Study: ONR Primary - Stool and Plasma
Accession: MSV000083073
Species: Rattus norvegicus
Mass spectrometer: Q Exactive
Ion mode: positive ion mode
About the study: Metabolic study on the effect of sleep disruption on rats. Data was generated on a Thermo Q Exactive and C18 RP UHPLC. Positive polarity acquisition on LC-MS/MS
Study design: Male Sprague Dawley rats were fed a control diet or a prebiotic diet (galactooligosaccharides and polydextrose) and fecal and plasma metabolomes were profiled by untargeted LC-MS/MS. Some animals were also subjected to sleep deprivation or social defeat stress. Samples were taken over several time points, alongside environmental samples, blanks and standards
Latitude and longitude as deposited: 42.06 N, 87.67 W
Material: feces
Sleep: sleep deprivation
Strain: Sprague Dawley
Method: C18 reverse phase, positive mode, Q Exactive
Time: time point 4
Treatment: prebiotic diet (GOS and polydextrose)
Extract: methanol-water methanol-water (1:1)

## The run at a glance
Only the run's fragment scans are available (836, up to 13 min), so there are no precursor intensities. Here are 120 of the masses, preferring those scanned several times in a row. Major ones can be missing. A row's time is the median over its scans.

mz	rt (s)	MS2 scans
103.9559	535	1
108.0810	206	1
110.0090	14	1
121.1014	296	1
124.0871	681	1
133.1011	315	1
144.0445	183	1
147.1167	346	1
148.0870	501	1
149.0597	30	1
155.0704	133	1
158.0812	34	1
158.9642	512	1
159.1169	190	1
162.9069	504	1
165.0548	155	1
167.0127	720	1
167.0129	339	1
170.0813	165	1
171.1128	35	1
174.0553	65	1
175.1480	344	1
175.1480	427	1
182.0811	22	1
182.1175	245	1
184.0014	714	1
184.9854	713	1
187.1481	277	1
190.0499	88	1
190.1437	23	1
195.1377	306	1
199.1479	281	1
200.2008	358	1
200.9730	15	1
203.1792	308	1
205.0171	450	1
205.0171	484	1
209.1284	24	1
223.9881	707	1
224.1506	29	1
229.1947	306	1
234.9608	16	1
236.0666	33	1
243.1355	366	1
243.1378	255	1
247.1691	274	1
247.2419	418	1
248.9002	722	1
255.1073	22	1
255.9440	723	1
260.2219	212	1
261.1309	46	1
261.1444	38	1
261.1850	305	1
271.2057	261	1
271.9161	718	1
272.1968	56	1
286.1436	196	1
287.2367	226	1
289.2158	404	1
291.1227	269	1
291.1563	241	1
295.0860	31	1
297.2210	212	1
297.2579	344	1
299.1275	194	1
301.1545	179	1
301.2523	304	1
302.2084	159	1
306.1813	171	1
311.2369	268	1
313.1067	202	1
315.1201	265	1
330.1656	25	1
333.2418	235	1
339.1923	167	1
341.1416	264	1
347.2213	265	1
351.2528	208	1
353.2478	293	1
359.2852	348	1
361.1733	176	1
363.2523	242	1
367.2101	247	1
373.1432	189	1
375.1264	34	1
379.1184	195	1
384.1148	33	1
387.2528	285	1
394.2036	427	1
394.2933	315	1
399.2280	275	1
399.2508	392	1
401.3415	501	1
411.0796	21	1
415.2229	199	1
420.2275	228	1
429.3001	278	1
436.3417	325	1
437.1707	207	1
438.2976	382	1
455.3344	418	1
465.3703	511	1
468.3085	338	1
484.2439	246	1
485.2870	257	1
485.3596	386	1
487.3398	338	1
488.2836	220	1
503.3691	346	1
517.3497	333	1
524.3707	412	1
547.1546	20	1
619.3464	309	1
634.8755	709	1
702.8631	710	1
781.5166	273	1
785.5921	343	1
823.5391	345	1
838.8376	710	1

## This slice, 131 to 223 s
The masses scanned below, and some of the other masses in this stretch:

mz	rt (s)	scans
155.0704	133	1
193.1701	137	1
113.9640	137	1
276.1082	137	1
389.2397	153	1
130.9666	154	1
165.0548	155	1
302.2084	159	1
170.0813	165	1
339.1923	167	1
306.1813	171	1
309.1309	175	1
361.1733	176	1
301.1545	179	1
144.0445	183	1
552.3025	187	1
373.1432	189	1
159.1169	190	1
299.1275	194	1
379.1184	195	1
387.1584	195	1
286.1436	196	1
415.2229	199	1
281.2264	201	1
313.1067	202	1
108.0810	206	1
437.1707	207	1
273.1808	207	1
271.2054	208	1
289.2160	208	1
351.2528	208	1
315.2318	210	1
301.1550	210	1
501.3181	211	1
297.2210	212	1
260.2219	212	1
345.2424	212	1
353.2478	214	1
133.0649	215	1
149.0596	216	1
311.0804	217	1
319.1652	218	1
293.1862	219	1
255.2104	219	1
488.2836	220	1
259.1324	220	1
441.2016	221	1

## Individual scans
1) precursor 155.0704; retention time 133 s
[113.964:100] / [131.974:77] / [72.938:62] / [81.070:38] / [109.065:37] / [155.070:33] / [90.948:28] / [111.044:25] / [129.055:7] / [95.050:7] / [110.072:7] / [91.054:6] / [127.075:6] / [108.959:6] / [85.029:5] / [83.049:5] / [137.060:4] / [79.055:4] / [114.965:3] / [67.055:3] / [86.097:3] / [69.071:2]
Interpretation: The ion is C8H11O3+. Much of the strong signal is not assigned to this ion.

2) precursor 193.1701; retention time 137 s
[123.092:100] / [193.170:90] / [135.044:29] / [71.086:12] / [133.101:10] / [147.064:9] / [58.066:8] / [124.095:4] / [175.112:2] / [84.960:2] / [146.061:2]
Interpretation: Ion formula probably C12H21N2+.
Assigned peaks:
193.170 C12H21N2+ (precursor)
133.101 C10H13+ loss of C2H8N2
123.092 C7H11N2+ loss of C5H10
71.086 C5H11+ loss of C7H10N2
58.066 C3H8N+ loss of C9H13N

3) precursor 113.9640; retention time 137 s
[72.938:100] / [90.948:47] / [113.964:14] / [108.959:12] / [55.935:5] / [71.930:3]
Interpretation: Likely iron adduct ion: FeC2H4NO+.

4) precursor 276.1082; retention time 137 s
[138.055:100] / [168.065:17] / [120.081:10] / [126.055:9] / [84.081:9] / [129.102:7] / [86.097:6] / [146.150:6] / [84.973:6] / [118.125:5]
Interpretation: Ion formula probably C11H18NO7+.
Candidates, with the chance of each:
CC(O)=NC1C2OCC(O2)C(O)C1OC(C)C(=O)O as [M+H]+: 0.17
N-Acetylmuramic Acid, CC(=O)NC1C(O)OC(CO)C(O)C1OC(C)C(=O)O as [M+H-H2O]+: 0.17
C=CC(=O)N(C(C)=O)C1C(O)OC(CO)C(O)C1O as [M+H]+: 0.16
not listed: 0.50
Assigned peaks:
168.065 C8H10NO3+ loss of C3H8O4
138.055 C7H8NO2+ loss of C4H10O5
126.055 C6H8NO2+ loss of C5H10O5
120.081 C8H10N+ loss of C3H8O7
86.097 C5H12N+ loss of C6H6O7
84.081 C5H10N+ loss of C6H8O7

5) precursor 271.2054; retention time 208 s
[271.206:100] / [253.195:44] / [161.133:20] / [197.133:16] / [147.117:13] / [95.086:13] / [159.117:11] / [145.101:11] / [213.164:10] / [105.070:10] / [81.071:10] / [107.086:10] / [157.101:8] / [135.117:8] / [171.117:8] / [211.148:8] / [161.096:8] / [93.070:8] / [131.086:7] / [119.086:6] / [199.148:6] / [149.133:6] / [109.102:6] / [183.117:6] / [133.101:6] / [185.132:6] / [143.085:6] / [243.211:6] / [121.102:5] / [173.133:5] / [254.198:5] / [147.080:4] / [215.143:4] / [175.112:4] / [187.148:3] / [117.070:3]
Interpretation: The ion is C19H27O+.
Assigned peaks:
271.206 C19H27O+ (precursor)
253.195 C19H25+ loss of H2O
243.211 C18H27+ loss of CO
215.143 C15H19O+ loss of C4H8
213.164 C16H21+ loss of C3H6O
211.148 C16H19+ loss of C3H8O
199.148 C15H19+ loss of C4H8O
197.133 C15H17+ loss of C4H10O
187.148 C14H19+ loss of C5H8O
185.132 C14H17+ loss of C5H10O
183.117 C14H15+ loss of C5H12O
175.112 C12H15O+ loss of C7H12
173.133 C13H17+ loss of C6H10O
171.117 C13H15+ loss of C6H12O
161.133 C12H17+ loss of C7H10O
161.096 C11H13O+ loss of C8H14
159.117 C12H15+ loss of C7H12O
157.101 C12H13+ loss of C7H14O
149.133 C11H17+ loss of C8H10O
147.117 C11H15+ loss of C8H12O
147.080 C10H11O+ loss of C9H16
145.101 C11H13+ loss of C8H14O
143.085 C11H11+ loss of C8H16O
135.117 C10H15+ loss of C9H12O
133.101 C10H13+ loss of C9H14O
131.086 C10H11+ loss of C9H16O
121.102 C9H13+ loss of C10H14O
119.086 C9H11+ loss of C10H16O
117.070 C9H9+ loss of C10H18O
109.102 C8H13+ loss of C11H14O
107.086 C8H11+ loss of C11H16O
105.070 C8H9+ loss of C11H18O
95.086 C7H11+ loss of C12H16O
93.070 C7H9+ loss of C12H18O
81.071 C6H9+ loss of C13H18O

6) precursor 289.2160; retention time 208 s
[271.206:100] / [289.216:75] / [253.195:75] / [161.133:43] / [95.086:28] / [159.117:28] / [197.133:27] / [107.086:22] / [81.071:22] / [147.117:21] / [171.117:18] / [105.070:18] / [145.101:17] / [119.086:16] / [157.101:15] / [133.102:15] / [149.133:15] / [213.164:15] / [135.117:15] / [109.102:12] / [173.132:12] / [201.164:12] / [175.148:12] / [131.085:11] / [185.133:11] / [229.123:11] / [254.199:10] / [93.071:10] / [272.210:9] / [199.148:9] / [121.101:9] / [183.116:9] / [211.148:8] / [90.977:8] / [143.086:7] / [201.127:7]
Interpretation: The ion is C19H29O2+.
Candidates, with the chance of each:
CC12CC(O)C3C(CCC4CC(O)CCC43C)C1CCC2=O as [M+H-H2O]+: 0.17
Dehydroepiandrosterone, CC12CCC3C(CC=C4CC(O)CCC43C)C1CCC2=O as [M+H]+: 0.13
CC12CC(=O)C3C(CCC4CCCCC43C)C1CCC2=O as [M+H]+: 0.08
CC12CCCC1C1CCC3CC(=O)CCC3(C)C1C(=O)C2 as [M+H]+ (in silico): 0.03
not listed: 0.59
Assigned peaks:
289.216 C19H29O2+ (precursor)
271.206 C19H27O+ loss of H2O
253.195 C19H25+ loss of 2 H2O
213.164 C16H21+ loss of C3H8O2
211.148 C16H19+
201.164 C15H21+ loss of C4H8O2
201.127 C14H17O+ loss of C5H12O
199.148 C15H19+ loss of C4H10O2
185.133 C14H17+ loss of C5H12O2
175.148 C13H19+ loss of C6H10O2
173.132 C13H17+ loss of C6H12O2
171.117 C13H15+ loss of C6H14O2
161.133 C12H17+ loss of C7H12O2
159.117 C12H15+ loss of C7H14O2
157.101 C12H13+ loss of C7H16O2
149.133 C11H17+ loss of C8H12O2
147.117 C11H15+ loss of C8H14O2
145.101 C11H13+ loss of C8H16O2
143.086 C11H11+ loss of C8H18O2
135.117 C10H15+ loss of C9H14O2
133.102 C10H13+ loss of C9H16O2
131.085 C10H11+ loss of C9H18O2
121.101 C9H13+ loss of C10H16O2
119.086 C9H11+ loss of C10H18O2
109.102 C8H13+ loss of C11H16O2
107.086 C8H11+ loss of C11H18O2
105.070 C8H9+ loss of C11H20O2
95.086 C7H11+ loss of C12H18O2
93.071 C7H9+ loss of C12H20O2
81.071 C6H9+

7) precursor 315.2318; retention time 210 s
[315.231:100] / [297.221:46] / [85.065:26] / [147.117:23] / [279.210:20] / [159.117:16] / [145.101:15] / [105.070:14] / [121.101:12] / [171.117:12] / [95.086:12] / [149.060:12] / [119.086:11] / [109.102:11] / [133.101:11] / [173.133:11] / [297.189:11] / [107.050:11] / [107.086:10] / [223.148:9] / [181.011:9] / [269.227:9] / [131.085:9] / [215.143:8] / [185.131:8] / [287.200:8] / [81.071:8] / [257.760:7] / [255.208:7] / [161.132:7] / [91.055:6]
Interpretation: The ion is C21H31O2+.
Assigned peaks:
315.231 C21H31O2+ (precursor)
297.221 C21H29O+ loss of H2O
287.200 C19H27O2+ loss of C2H4
279.210 C21H27+ loss of 2 H2O
269.227 C20H29+ loss of CH2O2
215.143 C15H19O+ loss of C6H12O
173.133 C13H17+ loss of C8H14O2
171.117 C13H15+ loss of C8H16O2
161.132 C12H17+ loss of C9H14O2
159.117 C12H15+ loss of C9H16O2
149.060 C9H9O2+ loss of C12H22
147.117 C11H15+ loss of C10H16O2
145.101 C11H13+ loss of C10H18O2
133.101 C10H13+ loss of C11H18O2
131.085 C10H11+ loss of C11H20O2
121.101 C9H13+ loss of C12H18O2
119.086 C9H11+ loss of C12H20O2
109.102 C8H13+
107.086 C8H11+
107.050 C7H7O+
105.070 C8H9+
95.086 C7H11+
91.055 C7H7+
85.065 C5H9O+
81.071 C6H9+

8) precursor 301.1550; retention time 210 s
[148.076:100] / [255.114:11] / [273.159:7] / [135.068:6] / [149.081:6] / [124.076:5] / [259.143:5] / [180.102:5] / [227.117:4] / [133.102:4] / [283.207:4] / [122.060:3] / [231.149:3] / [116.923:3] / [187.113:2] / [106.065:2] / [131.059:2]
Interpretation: The ion is C17H21N2O3+.
Assigned peaks:
255.114 C15H15N2O2+ loss of C2H6O
180.102 C10H14NO2+ loss of C7H7NO
148.076 C9H10NO+ loss of C8H11NO2
124.076 C7H10NO+ loss of C10H11NO2

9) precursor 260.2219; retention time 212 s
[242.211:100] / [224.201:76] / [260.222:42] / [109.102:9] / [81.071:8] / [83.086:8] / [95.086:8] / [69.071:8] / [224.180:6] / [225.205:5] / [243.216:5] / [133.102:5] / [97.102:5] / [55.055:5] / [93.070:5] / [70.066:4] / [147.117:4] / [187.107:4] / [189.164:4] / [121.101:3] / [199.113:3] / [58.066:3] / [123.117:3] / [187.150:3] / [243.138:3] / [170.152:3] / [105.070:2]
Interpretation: Ion C14H30NO3+, likely [M+H]+ of C14H29NO3; structure open.
Assigned peaks:
260.222 C14H30NO3+ (precursor)
242.211 C14H28NO2+ loss of H2O
224.201 C14H26NO+ loss of 2 H2O
147.117 C11H15+
133.102 C10H13+
109.102 C8H13+
97.102 C7H13+ loss of C7H17NO3
95.086 C7H11+
93.070 C7H9+
83.086 C6H11+ loss of C8H19NO3
81.071 C6H9+
70.066 C4H8N+ loss of C10H22O3
69.071 C5H9+ loss of C9H21NO3
55.055 C4H7+

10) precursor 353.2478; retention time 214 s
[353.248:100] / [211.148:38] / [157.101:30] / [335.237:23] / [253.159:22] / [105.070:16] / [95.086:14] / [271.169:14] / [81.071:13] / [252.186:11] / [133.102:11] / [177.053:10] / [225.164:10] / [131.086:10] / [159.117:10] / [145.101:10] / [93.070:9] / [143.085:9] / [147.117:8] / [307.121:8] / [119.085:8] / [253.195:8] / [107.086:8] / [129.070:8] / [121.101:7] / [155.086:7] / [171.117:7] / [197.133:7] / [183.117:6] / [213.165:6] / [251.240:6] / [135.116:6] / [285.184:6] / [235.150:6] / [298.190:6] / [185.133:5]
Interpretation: The ion is C24H33O2+.
Assigned peaks:
353.248 C24H33O2+ (precursor)
335.237 C24H31O+ loss of H2O
271.169 C18H23O2+ loss of C6H10
253.195 C19H25+ loss of C5H8O2
253.159 C18H21O+ loss of C6H12O
225.164 C17H21+ loss of C7H12O2
213.165 C16H21+ loss of C8H12O2
211.148 C16H19+ loss of C8H14O2
197.133 C15H17+ loss of C9H16O2
185.133 C14H17+ loss of C10H16O2
183.117 C14H15+ loss of C10H18O2
171.117 C13H15+ loss of C11H18O2
159.117 C12H15+ loss of C12H18O2
157.101 C12H13+ loss of C12H20O2
155.086 C12H11+ loss of C12H22O2
147.117 C11H15+
145.101 C11H13+
143.085 C11H11+
133.102 C10H13+
131.086 C10H11+
129.070 C10H9+
121.101 C9H13+
119.085 C9H11+
107.086 C8H11+
105.070 C8H9+
95.086 C7H11+
93.070 C7H9+
81.071 C6H9+

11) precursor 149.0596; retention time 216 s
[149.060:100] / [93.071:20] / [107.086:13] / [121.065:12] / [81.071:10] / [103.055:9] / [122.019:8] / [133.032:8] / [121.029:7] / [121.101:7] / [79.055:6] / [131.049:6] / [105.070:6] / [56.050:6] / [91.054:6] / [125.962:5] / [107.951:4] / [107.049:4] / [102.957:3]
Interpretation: The ion is C9H9O2+.
Assigned peaks:
149.060 C9H9O2+ (precursor)
131.049 C9H7O+ loss of H2O
121.065 C8H9O+ loss of CO
121.029 C7H5O2+ loss of C2H4
107.049 C7H7O+ loss of C2H2O
105.070 C8H9+ loss of CO2
103.055 C8H7+ loss of CH2O2
93.071 C7H9+ loss of C2O2
91.054 C7H7+ loss of C2H2O2
79.055 C6H7+ loss of C3H2O2

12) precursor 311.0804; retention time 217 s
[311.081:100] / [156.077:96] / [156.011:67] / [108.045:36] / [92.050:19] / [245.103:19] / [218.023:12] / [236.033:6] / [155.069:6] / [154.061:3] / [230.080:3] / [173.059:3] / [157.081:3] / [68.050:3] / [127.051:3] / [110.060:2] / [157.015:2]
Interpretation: Sulfadimethoxine, C12H14N4O4S, [M+H]+, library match (level 2). SMILES COc1cc(NS(=O)(=O)c2ccc(N)cc2)nc(OC)n1 Alternative with the same formula: Sulfadoxine (COc1ncnc(NS(=O)(=O)c2ccc(N)cc2)c1OC).
Assigned peaks:
311.081 C12H15N4O4S+ (precursor)
245.103 C12H13N4O2+ loss of H2O2S
218.023 C6H8N3O4S+ loss of C6H7N
156.077 C6H10N3O2+ loss of C6H5NO2S
156.011 C6H6NO2S+ loss of C6H9N3O2
154.061 C6H8N3O2+ loss of C6H7NO2S
127.051 C5H7N2O2+ loss of C7H8N2O2S
110.060 C6H8NO+
108.045 C6H6NO+
92.050 C6H6N+

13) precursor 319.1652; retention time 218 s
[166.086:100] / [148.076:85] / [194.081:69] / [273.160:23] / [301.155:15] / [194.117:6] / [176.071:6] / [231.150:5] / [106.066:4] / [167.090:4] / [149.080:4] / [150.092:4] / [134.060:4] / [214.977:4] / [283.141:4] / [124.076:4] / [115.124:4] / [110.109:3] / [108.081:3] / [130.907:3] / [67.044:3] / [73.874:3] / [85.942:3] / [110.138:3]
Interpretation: Ion C17H23N2O4+, likely [M+H]+ of C17H22N2O4; structure open.
Assigned peaks:
301.155 C17H21N2O3+ loss of H2O
273.160 C16H21N2O2+ loss of CH2O2
231.150 C14H19N2O+ loss of C3H4O3
194.117 C11H16NO2+ loss of C6H7NO2
194.081 C10H12NO3+ loss of C7H11NO
176.071 C10H10NO2+ loss of C7H13NO2
166.086 C9H12NO2+ loss of C8H11NO2
150.092 C9H12NO+ loss of C8H11NO3
148.076 C9H10NO+ loss of C8H13NO3
106.066 C7H8N+

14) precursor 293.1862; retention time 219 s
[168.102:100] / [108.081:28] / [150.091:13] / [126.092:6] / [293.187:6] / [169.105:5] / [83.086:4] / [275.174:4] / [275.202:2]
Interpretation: The ion is C16H25N2O3+.
Assigned peaks:
293.187 C16H25N2O3+ (precursor)
168.102 C9H14NO2+ loss of C7H11NO
150.091 C9H12NO+ loss of C7H13NO2
126.092 C7H12NO+ loss of C9H13NO2
108.081 C7H10N+ loss of C9H15NO3

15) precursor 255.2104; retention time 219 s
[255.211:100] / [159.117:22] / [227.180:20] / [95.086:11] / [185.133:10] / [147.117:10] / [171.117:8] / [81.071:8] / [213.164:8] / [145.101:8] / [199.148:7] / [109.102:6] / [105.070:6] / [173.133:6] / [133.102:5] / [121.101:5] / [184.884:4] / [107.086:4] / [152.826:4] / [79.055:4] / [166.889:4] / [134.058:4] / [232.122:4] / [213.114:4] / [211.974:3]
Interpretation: The ion is C19H27+.
Assigned peaks:
255.211 C19H27+ (precursor)
227.180 C17H23+ loss of C2H4
213.164 C16H21+ loss of C3H6
199.148 C15H19+ loss of C4H8
185.133 C14H17+ loss of C5H10
173.133 C13H17+ loss of C6H10
171.117 C13H15+ loss of C6H12
159.117 C12H15+ loss of C7H12
147.117 C11H15+ loss of C8H12
145.101 C11H13+ loss of C8H14
133.102 C10H13+ loss of C9H14
121.101 C9H13+ loss of C10H14
109.102 C8H13+ loss of C11H14
107.086 C8H11+ loss of C11H16
105.070 C8H9+ loss of C11H18
95.086 C7H11+ loss of C12H16
81.071 C6H9+ loss of C13H18
79.055 C6H7+ loss of C13H20

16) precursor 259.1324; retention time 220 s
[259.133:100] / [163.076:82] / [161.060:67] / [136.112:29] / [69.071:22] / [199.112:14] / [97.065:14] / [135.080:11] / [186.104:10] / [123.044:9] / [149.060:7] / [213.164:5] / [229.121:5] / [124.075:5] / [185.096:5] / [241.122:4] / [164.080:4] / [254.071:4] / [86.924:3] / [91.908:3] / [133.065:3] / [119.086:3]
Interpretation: The ion is C16H19O3+.
Assigned peaks:
259.133 C16H19O3+ (precursor)
199.112 C14H15O+ loss of C2H4O2
186.104 C13H14O+•
185.096 C13H13O+ loss of C3H6O2
163.076 C10H11O2+ loss of C6H8O
161.060 C10H9O2+ loss of C6H10O
149.060 C9H9O2+ loss of C7H10O
135.080 C9H11O+ loss of C7H8O2
133.065 C9H9O+ loss of C7H10O2
123.044 C7H7O2+ loss of C9H12O
97.065 C6H9O+ loss of C10H10O2
69.071 C5H9+ loss of C11H10O3

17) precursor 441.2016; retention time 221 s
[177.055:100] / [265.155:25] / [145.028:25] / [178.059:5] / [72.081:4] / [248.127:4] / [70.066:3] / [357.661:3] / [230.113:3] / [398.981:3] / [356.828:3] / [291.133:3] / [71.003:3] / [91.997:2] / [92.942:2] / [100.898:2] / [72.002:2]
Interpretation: Best structure, with high confidence: Diferuloyl putrescine, COc1cc(C=CC(=O)NCCCCNC(=O)C=Cc2ccc(O)c(OC)c2)ccc1O (C24H28N2O6, [M+H]+).
Candidates for C24H28N2O6 [M+H]+, with the chance of each:
Diferuloyl putrescine, COc1cc(C=CC(=O)NCCCCNC(=O)C=Cc2ccc(O)c(OC)c2)ccc1O: 0.94
not listed: 0.06
Assigned peaks:
265.155 C14H21N2O3+ loss of C10H8O3
177.055 C10H9O3+ feruloyl acylium
145.028 C9H5O2+

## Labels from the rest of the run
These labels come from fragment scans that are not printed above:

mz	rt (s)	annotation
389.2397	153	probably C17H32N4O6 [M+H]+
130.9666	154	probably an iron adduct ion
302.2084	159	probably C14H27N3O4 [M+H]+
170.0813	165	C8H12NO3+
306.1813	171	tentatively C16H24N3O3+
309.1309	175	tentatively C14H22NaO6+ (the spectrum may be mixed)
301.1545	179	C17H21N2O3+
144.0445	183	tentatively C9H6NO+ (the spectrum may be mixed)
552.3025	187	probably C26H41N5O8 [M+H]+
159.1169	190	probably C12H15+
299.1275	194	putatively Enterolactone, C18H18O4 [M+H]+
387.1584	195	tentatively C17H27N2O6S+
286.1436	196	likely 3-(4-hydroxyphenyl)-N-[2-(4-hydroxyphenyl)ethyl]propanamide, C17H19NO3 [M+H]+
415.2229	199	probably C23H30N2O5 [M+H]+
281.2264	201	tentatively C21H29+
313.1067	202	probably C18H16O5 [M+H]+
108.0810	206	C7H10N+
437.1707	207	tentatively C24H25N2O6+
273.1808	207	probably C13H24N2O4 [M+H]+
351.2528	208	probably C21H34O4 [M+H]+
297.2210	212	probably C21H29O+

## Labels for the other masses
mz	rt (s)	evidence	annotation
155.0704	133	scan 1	probably C8H11O3+ (the spectrum may be mixed)
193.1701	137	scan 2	tentatively C12H21N2+
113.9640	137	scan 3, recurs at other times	probably an iron adduct ion (perhaps background, or a peak's tail)
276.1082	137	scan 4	tentatively C11H18NO7+
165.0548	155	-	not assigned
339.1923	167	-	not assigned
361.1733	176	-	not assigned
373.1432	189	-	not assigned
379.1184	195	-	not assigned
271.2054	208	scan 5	C19H27O+
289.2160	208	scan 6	C19H29O2+
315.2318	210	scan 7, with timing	probably [M+H-2H2O]+ of the molecule that gives 351.2528 (C21H34O4)
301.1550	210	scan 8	C17H21N2O3+
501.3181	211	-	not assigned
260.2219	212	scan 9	probably C14H29NO3 [M+H]+
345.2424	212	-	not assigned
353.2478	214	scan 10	C24H33O2+
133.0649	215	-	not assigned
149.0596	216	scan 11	C9H9O2+
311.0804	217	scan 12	putatively Sulfadimethoxine or an isomer, C12H14N4O4S [M+H]+, often an added standard
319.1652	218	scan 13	probably C17H22N2O4 [M+H]+
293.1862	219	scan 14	C16H25N2O3+
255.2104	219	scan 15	C19H27+
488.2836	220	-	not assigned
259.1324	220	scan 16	C16H19O3+
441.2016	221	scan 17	Diferuloyl putrescine, C24H28N2O6 [M+H]+

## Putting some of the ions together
- At 208 s, 2 masses probably come from one molecule, C21H34O4: 351.2528 [M+H]+ and 315.2318 [M+H-2H2O]+.